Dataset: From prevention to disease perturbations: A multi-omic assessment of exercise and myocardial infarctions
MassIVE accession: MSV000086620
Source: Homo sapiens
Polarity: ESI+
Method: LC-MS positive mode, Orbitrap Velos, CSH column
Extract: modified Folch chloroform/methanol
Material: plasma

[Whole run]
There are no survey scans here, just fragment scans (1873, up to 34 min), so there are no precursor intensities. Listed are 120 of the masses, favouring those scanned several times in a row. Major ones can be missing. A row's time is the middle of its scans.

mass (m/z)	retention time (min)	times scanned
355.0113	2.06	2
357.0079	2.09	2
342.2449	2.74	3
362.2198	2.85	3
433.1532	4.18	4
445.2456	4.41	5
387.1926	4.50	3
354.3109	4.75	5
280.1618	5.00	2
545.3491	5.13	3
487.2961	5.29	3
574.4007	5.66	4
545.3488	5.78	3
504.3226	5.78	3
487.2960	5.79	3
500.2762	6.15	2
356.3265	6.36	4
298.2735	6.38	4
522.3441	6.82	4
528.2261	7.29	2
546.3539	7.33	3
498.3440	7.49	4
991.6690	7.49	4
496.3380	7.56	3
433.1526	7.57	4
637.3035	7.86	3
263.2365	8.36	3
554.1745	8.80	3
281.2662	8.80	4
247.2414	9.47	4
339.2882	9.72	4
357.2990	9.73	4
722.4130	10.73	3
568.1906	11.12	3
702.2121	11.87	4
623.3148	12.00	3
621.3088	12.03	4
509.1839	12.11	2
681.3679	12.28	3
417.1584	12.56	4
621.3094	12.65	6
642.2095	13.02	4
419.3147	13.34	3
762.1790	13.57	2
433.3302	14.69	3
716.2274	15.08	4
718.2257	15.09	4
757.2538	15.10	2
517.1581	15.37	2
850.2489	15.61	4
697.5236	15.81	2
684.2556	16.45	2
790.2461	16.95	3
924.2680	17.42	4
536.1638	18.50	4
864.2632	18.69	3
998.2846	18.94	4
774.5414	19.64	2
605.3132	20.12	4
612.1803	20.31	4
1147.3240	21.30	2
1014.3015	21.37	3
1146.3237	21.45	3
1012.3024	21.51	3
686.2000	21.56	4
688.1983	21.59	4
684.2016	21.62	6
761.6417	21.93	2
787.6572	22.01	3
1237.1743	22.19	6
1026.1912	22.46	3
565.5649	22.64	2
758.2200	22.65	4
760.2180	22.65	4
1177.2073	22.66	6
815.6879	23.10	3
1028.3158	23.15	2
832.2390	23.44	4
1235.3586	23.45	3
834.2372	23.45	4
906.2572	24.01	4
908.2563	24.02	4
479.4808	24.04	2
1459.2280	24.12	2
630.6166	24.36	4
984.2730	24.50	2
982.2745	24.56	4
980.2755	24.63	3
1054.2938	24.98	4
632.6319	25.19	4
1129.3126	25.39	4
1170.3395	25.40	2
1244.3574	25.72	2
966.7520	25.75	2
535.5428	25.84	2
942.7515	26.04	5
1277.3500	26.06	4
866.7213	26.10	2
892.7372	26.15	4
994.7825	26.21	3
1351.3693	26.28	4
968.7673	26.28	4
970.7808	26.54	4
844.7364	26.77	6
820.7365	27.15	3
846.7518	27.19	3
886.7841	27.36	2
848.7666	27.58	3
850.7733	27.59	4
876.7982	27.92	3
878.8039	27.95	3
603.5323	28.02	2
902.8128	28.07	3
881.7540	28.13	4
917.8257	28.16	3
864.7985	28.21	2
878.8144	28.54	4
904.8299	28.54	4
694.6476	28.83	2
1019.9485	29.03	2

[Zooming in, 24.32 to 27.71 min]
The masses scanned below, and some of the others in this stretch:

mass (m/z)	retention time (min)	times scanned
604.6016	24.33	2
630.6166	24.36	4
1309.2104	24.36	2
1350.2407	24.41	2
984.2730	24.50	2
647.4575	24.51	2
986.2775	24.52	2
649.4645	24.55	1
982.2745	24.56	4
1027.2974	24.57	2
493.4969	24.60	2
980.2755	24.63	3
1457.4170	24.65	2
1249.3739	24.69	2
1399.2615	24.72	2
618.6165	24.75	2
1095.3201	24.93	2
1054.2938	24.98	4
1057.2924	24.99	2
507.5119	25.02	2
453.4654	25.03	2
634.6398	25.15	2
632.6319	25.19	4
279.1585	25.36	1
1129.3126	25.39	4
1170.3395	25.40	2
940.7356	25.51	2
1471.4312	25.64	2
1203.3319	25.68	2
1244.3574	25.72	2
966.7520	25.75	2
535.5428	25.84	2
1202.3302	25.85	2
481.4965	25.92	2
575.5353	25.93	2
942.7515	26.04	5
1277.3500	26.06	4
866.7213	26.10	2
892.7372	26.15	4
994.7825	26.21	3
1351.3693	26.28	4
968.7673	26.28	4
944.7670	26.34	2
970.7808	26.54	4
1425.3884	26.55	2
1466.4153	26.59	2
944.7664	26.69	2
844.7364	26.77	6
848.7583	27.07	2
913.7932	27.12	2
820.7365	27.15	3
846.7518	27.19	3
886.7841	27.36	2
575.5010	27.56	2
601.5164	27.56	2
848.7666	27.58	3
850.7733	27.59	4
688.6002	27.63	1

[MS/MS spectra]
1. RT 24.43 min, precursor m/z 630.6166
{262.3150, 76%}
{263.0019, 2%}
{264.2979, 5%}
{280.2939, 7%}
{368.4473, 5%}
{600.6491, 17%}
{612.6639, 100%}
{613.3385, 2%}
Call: Best ion formula, uncertain: C42H80NO2+. This scan alone may not settle the call. Some main peaks are unassigned, so the spectrum may be mixed.

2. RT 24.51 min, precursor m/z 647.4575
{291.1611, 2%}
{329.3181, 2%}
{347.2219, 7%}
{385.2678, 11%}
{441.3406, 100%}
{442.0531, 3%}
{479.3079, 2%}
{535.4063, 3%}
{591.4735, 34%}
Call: The ion is C42H64O3P+. This scan alone may not settle the call.

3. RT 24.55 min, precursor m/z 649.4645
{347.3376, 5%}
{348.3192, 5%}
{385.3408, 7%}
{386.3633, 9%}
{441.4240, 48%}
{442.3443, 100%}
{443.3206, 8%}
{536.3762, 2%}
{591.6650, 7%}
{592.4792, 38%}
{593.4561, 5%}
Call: Best ion formula, uncertain: C42H64O3P+. The selected precursor is its M+2 isotope peak.

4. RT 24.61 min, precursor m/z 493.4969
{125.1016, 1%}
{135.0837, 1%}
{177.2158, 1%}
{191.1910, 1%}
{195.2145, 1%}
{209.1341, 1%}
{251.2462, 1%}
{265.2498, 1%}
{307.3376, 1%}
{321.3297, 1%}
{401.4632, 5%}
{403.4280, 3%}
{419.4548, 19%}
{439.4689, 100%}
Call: Best ion formula, uncertain: C33H65O2+. This scan alone may not settle the call.

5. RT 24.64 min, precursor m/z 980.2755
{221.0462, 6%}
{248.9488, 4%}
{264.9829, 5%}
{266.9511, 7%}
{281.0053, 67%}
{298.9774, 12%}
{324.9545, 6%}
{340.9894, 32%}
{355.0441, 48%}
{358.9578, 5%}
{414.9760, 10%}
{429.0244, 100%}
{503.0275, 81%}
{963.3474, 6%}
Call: Reads as siloxane background ion. This scan alone may not settle the call.

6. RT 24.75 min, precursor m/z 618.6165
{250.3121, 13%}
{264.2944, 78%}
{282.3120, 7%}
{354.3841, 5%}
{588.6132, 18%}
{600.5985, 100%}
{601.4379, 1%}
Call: The ion is C41H80NO2+. This scan alone may not settle the call.

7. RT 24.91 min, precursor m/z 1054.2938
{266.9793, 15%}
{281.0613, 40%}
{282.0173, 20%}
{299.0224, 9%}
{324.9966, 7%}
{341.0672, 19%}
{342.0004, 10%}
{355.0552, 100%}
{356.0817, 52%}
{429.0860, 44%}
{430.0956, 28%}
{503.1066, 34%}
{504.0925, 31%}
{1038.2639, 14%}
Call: Reads as siloxane background ion. This scan alone may not settle the call.

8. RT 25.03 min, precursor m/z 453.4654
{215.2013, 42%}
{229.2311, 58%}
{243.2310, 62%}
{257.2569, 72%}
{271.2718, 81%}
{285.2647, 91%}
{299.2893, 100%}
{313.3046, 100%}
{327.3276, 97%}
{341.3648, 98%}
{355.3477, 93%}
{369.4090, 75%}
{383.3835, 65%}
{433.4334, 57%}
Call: Best ion formula, uncertain: C30H61O2+. Some main peaks are unassigned, so the spectrum may be mixed.

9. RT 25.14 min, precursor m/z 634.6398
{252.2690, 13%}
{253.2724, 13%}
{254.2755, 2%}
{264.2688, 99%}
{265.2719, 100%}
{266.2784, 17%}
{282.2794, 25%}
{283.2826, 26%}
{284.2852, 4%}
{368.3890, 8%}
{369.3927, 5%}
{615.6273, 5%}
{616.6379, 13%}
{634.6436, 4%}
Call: Best ion formula, uncertain: C42H82NO2+. The selected precursor is its M+2 isotope peak.

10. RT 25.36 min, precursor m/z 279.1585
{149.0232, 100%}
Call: Likely formula C16H22O4 ([M+H]+, ion C16H23O4+). Likely class: Benzene and substituted derivatives. This scan alone may not settle the call.
Peak formulas, by exact mass: 149.0232 C8H5O3+
Ranked candidates for C16H22O4 [M+H]+: Dibutyl phthalate, CCCCOC(=O)c1ccccc1C(=O)OCCCC 0.25; Diisobutyl phthalate, CC(C)COC(=O)c1ccccc1C(=O)OCC(C)C 0.07; Octyl hydrogen phthalate, CCCCCCCCOC(=O)c1ccccc1C(=O)O 0.05; none of these 0.63

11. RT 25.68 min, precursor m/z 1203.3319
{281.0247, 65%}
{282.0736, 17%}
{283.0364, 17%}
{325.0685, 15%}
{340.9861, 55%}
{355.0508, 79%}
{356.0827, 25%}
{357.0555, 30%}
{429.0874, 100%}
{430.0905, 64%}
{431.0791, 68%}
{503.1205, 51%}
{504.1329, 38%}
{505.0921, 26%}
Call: Reads as siloxane background ion. This scan alone may not settle the call.

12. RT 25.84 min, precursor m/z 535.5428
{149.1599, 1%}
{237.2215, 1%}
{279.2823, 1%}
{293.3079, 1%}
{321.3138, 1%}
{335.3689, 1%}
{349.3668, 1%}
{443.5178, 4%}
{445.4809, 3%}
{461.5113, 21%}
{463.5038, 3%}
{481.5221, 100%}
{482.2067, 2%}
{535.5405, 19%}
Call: Best ion formula, uncertain: C36H71O2+. This scan alone may not settle the call. Some main peaks are unassigned, so the spectrum may be mixed.

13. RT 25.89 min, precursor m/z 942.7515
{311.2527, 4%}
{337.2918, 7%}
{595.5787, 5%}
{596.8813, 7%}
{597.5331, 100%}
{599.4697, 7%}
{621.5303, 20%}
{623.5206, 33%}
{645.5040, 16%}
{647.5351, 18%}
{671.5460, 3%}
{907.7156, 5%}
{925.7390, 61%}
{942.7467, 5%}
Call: Best ion formula, uncertain: C61H100NO6+. Likely class: Glycerolipids.
Peak formulas, by exact mass: 942.7467 C61H100NO6+ precursor; 907.7156 C61H95O5+ (H2O + NH3 lost); 623.5206 C45H67O+; 621.5303 C38H71NO5+•; 595.5787 C42H75O+

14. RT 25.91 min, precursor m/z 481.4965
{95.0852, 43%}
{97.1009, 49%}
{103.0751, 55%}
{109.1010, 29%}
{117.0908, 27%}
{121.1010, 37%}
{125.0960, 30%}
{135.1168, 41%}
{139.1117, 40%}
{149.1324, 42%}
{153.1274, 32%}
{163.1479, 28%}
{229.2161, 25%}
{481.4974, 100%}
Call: [M+H]+ of C32H64O2; a weak lead is Methyl hentriacontanoate, CCCCCCCCCCCCCCCCCCCCCCCCCCCCCCC(=O)OC or something close to it. Likely class: Fatty Acyls.
Peak formulas, by exact mass: 481.4974 C32H65O2+ precursor; 229.2161 C14H29O2+; 163.1479 C12H19+; 153.1274 C10H17O+; 149.1324 C11H17+; 139.1117 C9H15O+; 135.1168 C10H15+; 125.0960 C8H13O+; 121.1010 C9H13+; 117.0908 C6H13O2+; 109.1010 C8H13+; 103.0751 C5H11O2+; 97.1009 C7H13+; 95.0852 C7H11+
Ranked candidates for C32H64O2 [M+H]+: Methyl hentriacontanoate, CCCCCCCCCCCCCCCCCCCCCCCCCCCCCCC(=O)OC 0.21; ethyl triacontanoate, CCCCCCCCCCCCCCCCCCCCCCCCCCCCCC(=O)OCC 0.05; hexyl hexacosanoate, CCCCCCCCCCCCCCCCCCCCCCCCCC(=O)OCCCCCC 0.04; none of these 0.70

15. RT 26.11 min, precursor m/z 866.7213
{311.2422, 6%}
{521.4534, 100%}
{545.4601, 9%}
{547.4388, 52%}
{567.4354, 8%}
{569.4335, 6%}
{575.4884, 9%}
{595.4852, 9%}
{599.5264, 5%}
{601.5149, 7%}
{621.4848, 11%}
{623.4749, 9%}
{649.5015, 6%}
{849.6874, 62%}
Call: The ion is C55H96NO6+.

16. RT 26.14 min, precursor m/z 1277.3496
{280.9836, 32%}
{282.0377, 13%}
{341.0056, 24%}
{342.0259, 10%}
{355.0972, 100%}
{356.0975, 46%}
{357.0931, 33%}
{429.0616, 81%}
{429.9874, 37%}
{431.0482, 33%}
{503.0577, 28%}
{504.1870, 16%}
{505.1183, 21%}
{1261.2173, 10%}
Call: Reads as siloxane background ion. This scan alone may not settle the call.

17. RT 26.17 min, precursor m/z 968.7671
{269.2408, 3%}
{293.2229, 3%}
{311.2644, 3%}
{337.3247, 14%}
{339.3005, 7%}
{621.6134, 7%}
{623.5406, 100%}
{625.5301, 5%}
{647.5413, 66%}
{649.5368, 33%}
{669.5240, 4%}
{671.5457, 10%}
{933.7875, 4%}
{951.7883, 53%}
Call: Best ion formula, uncertain: C63H102NO6+.
Peak formulas, by exact mass: 671.5457 C42H73NO5+•; 669.5240 C46H69O3+; 647.5413 C44H71O3+; 623.5406 C42H71O3+

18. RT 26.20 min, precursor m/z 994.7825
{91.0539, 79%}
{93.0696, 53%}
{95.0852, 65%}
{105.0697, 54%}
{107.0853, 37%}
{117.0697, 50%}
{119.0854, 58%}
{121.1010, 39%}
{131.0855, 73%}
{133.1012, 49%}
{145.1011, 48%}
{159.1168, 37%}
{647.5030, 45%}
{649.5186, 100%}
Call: triacylglycerol; TG 62:13; C65H100O6; [M+NH4]+. Sum composition; the individual chains are not resolved.
Peak formulas, by exact mass: 649.5186 C43H69O4+; 647.5030 C43H67O4+; 159.1168 C12H15+; 145.1011 C11H13+; 133.1012 C10H13+; 131.0855 C10H11+; 121.1010 C9H13+; 119.0854 C9H11+; 117.0697 C9H9+; 107.0853 C8H11+; 105.0697 C8H9+; 95.0852 C7H11+; 93.0696 C7H9+; 91.0539 C7H7+

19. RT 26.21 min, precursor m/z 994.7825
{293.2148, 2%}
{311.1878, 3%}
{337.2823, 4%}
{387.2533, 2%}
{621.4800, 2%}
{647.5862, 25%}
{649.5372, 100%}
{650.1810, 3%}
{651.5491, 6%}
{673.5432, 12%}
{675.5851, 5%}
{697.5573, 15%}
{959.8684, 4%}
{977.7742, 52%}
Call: Best ion formula, uncertain: C65H104NO6+. Likely class: Glycerolipids.
Peak formulas, by exact mass: 697.5573 C48H73O3+; 675.5851 C50H75+; 673.5432 C45H71NO3+•; 651.5491 C47H71O+; 649.5372 C40H73O6+; 647.5862 C41H77NO4+•

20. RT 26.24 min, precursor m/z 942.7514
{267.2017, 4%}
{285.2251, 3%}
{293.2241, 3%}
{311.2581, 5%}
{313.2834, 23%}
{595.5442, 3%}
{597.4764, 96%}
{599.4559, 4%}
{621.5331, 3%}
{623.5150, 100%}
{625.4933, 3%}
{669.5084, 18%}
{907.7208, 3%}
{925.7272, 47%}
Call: The ion is C61H100NO6+. Likely class: Glycerolipids.
Peak formulas, by exact mass: 925.7272 C61H97O6+ (NH3 lost); 669.5084 C42H69O6+; 597.4764 C38H63NO4+•; 311.2581 C19H35O3+

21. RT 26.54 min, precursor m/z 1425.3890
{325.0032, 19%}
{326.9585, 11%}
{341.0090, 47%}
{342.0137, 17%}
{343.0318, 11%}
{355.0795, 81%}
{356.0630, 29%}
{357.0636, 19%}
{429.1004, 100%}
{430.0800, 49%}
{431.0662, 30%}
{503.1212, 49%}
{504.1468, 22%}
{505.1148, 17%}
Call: Reads as siloxane background ion. This scan alone may not settle the call.

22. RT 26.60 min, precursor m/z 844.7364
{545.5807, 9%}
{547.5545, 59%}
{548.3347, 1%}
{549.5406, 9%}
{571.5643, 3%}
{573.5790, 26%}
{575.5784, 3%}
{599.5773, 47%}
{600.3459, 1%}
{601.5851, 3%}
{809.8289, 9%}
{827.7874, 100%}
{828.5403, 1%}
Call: Best ion formula, uncertain: C53H98NO6+.

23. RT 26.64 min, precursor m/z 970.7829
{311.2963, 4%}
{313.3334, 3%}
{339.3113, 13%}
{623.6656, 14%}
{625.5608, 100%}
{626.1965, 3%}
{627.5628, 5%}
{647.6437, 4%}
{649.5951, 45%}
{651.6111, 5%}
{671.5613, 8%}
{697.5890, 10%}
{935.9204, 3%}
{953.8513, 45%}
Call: Best ion formula, uncertain: C63H104NO6+.

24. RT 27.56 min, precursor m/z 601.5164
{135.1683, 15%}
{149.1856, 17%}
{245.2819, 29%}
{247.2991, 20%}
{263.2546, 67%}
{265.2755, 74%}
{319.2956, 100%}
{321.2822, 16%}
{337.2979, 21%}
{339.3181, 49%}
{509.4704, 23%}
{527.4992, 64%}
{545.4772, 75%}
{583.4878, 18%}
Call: Best ion formula, uncertain: C39H69O4+. Some main peaks are unassigned, so the spectrum may be mixed.

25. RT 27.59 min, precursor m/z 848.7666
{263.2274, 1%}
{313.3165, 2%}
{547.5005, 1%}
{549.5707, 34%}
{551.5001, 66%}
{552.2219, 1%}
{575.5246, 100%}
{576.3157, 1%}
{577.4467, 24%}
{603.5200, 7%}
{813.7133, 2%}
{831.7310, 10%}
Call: The ion is C53H102NO6+. This scan alone may not settle the call.

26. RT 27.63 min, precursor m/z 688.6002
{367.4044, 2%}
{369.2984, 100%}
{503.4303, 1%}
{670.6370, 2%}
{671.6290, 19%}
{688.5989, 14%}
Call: Best ion formula, uncertain: C47H78NO2+. This scan alone may not settle the call. Some main peaks are unassigned, so the spectrum may be mixed.

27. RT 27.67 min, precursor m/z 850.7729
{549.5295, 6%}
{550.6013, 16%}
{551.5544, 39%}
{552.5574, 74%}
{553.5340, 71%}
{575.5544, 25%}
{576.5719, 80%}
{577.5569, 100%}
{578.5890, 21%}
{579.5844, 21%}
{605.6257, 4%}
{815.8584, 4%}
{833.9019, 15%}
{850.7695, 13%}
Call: Best ion formula, uncertain: C53H102NO6+. The selected precursor is its M+2 isotope peak.

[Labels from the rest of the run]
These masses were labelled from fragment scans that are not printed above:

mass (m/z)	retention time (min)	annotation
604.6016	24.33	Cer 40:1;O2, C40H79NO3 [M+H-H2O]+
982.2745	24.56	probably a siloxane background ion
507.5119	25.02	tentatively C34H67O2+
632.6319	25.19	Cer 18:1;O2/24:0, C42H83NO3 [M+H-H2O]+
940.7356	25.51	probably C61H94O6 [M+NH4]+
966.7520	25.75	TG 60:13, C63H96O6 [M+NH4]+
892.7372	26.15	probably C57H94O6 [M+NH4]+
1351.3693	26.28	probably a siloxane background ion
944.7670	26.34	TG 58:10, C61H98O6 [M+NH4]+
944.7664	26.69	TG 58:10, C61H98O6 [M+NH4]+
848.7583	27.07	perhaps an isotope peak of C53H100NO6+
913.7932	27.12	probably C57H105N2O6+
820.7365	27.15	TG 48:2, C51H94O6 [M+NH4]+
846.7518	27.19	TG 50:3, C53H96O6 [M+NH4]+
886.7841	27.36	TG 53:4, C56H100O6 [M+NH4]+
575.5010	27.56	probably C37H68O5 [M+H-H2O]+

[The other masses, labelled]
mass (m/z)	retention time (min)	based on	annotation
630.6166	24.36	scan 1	tentatively C42H80NO2+ (the spectrum may be mixed)
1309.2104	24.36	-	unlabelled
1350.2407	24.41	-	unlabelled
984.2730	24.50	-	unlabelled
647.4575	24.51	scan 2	probably C42H64O3P+
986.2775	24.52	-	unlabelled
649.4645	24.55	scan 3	perhaps an isotope peak of C42H64O3P+
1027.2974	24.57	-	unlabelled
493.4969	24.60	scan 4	tentatively C33H65O2+
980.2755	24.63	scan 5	probably a siloxane background ion
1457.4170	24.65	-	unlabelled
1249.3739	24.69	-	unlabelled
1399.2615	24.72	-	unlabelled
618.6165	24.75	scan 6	probably C41H80NO2+
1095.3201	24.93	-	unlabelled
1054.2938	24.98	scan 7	probably a siloxane background ion
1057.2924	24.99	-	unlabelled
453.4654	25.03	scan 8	tentatively C30H61O2+ (the spectrum may be mixed)
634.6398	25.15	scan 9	perhaps an isotope peak of C42H82NO2+
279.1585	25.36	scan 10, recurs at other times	probably C16H22O4 [M+H]+ (perhaps background, or a peak's tail)
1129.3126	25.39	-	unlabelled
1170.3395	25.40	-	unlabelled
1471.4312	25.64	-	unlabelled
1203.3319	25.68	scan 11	probably a siloxane background ion
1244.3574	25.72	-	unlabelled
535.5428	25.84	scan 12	tentatively C36H71O2+ (the spectrum may be mixed)
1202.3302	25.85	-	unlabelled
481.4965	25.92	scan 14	tentatively Methyl hentriacontanoate or an isomer, C32H64O2 [M+H]+
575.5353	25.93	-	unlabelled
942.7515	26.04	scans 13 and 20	tentatively C61H100NO6+
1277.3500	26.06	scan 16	probably a siloxane background ion
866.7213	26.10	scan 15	probably C55H96NO6+
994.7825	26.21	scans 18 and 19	TG 62:13, C65H100O6 [M+NH4]+
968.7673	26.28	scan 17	tentatively C63H102NO6+
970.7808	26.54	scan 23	tentatively C63H104NO6+
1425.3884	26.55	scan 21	probably a siloxane background ion
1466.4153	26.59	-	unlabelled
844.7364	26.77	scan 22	tentatively C53H98NO6+
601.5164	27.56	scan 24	tentatively C39H69O4+ (the spectrum may be mixed)
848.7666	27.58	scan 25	probably C53H102NO6+
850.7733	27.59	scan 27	perhaps an isotope peak of C53H102NO6+
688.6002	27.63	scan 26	tentatively C47H78NO2+ (the spectrum may be mixed)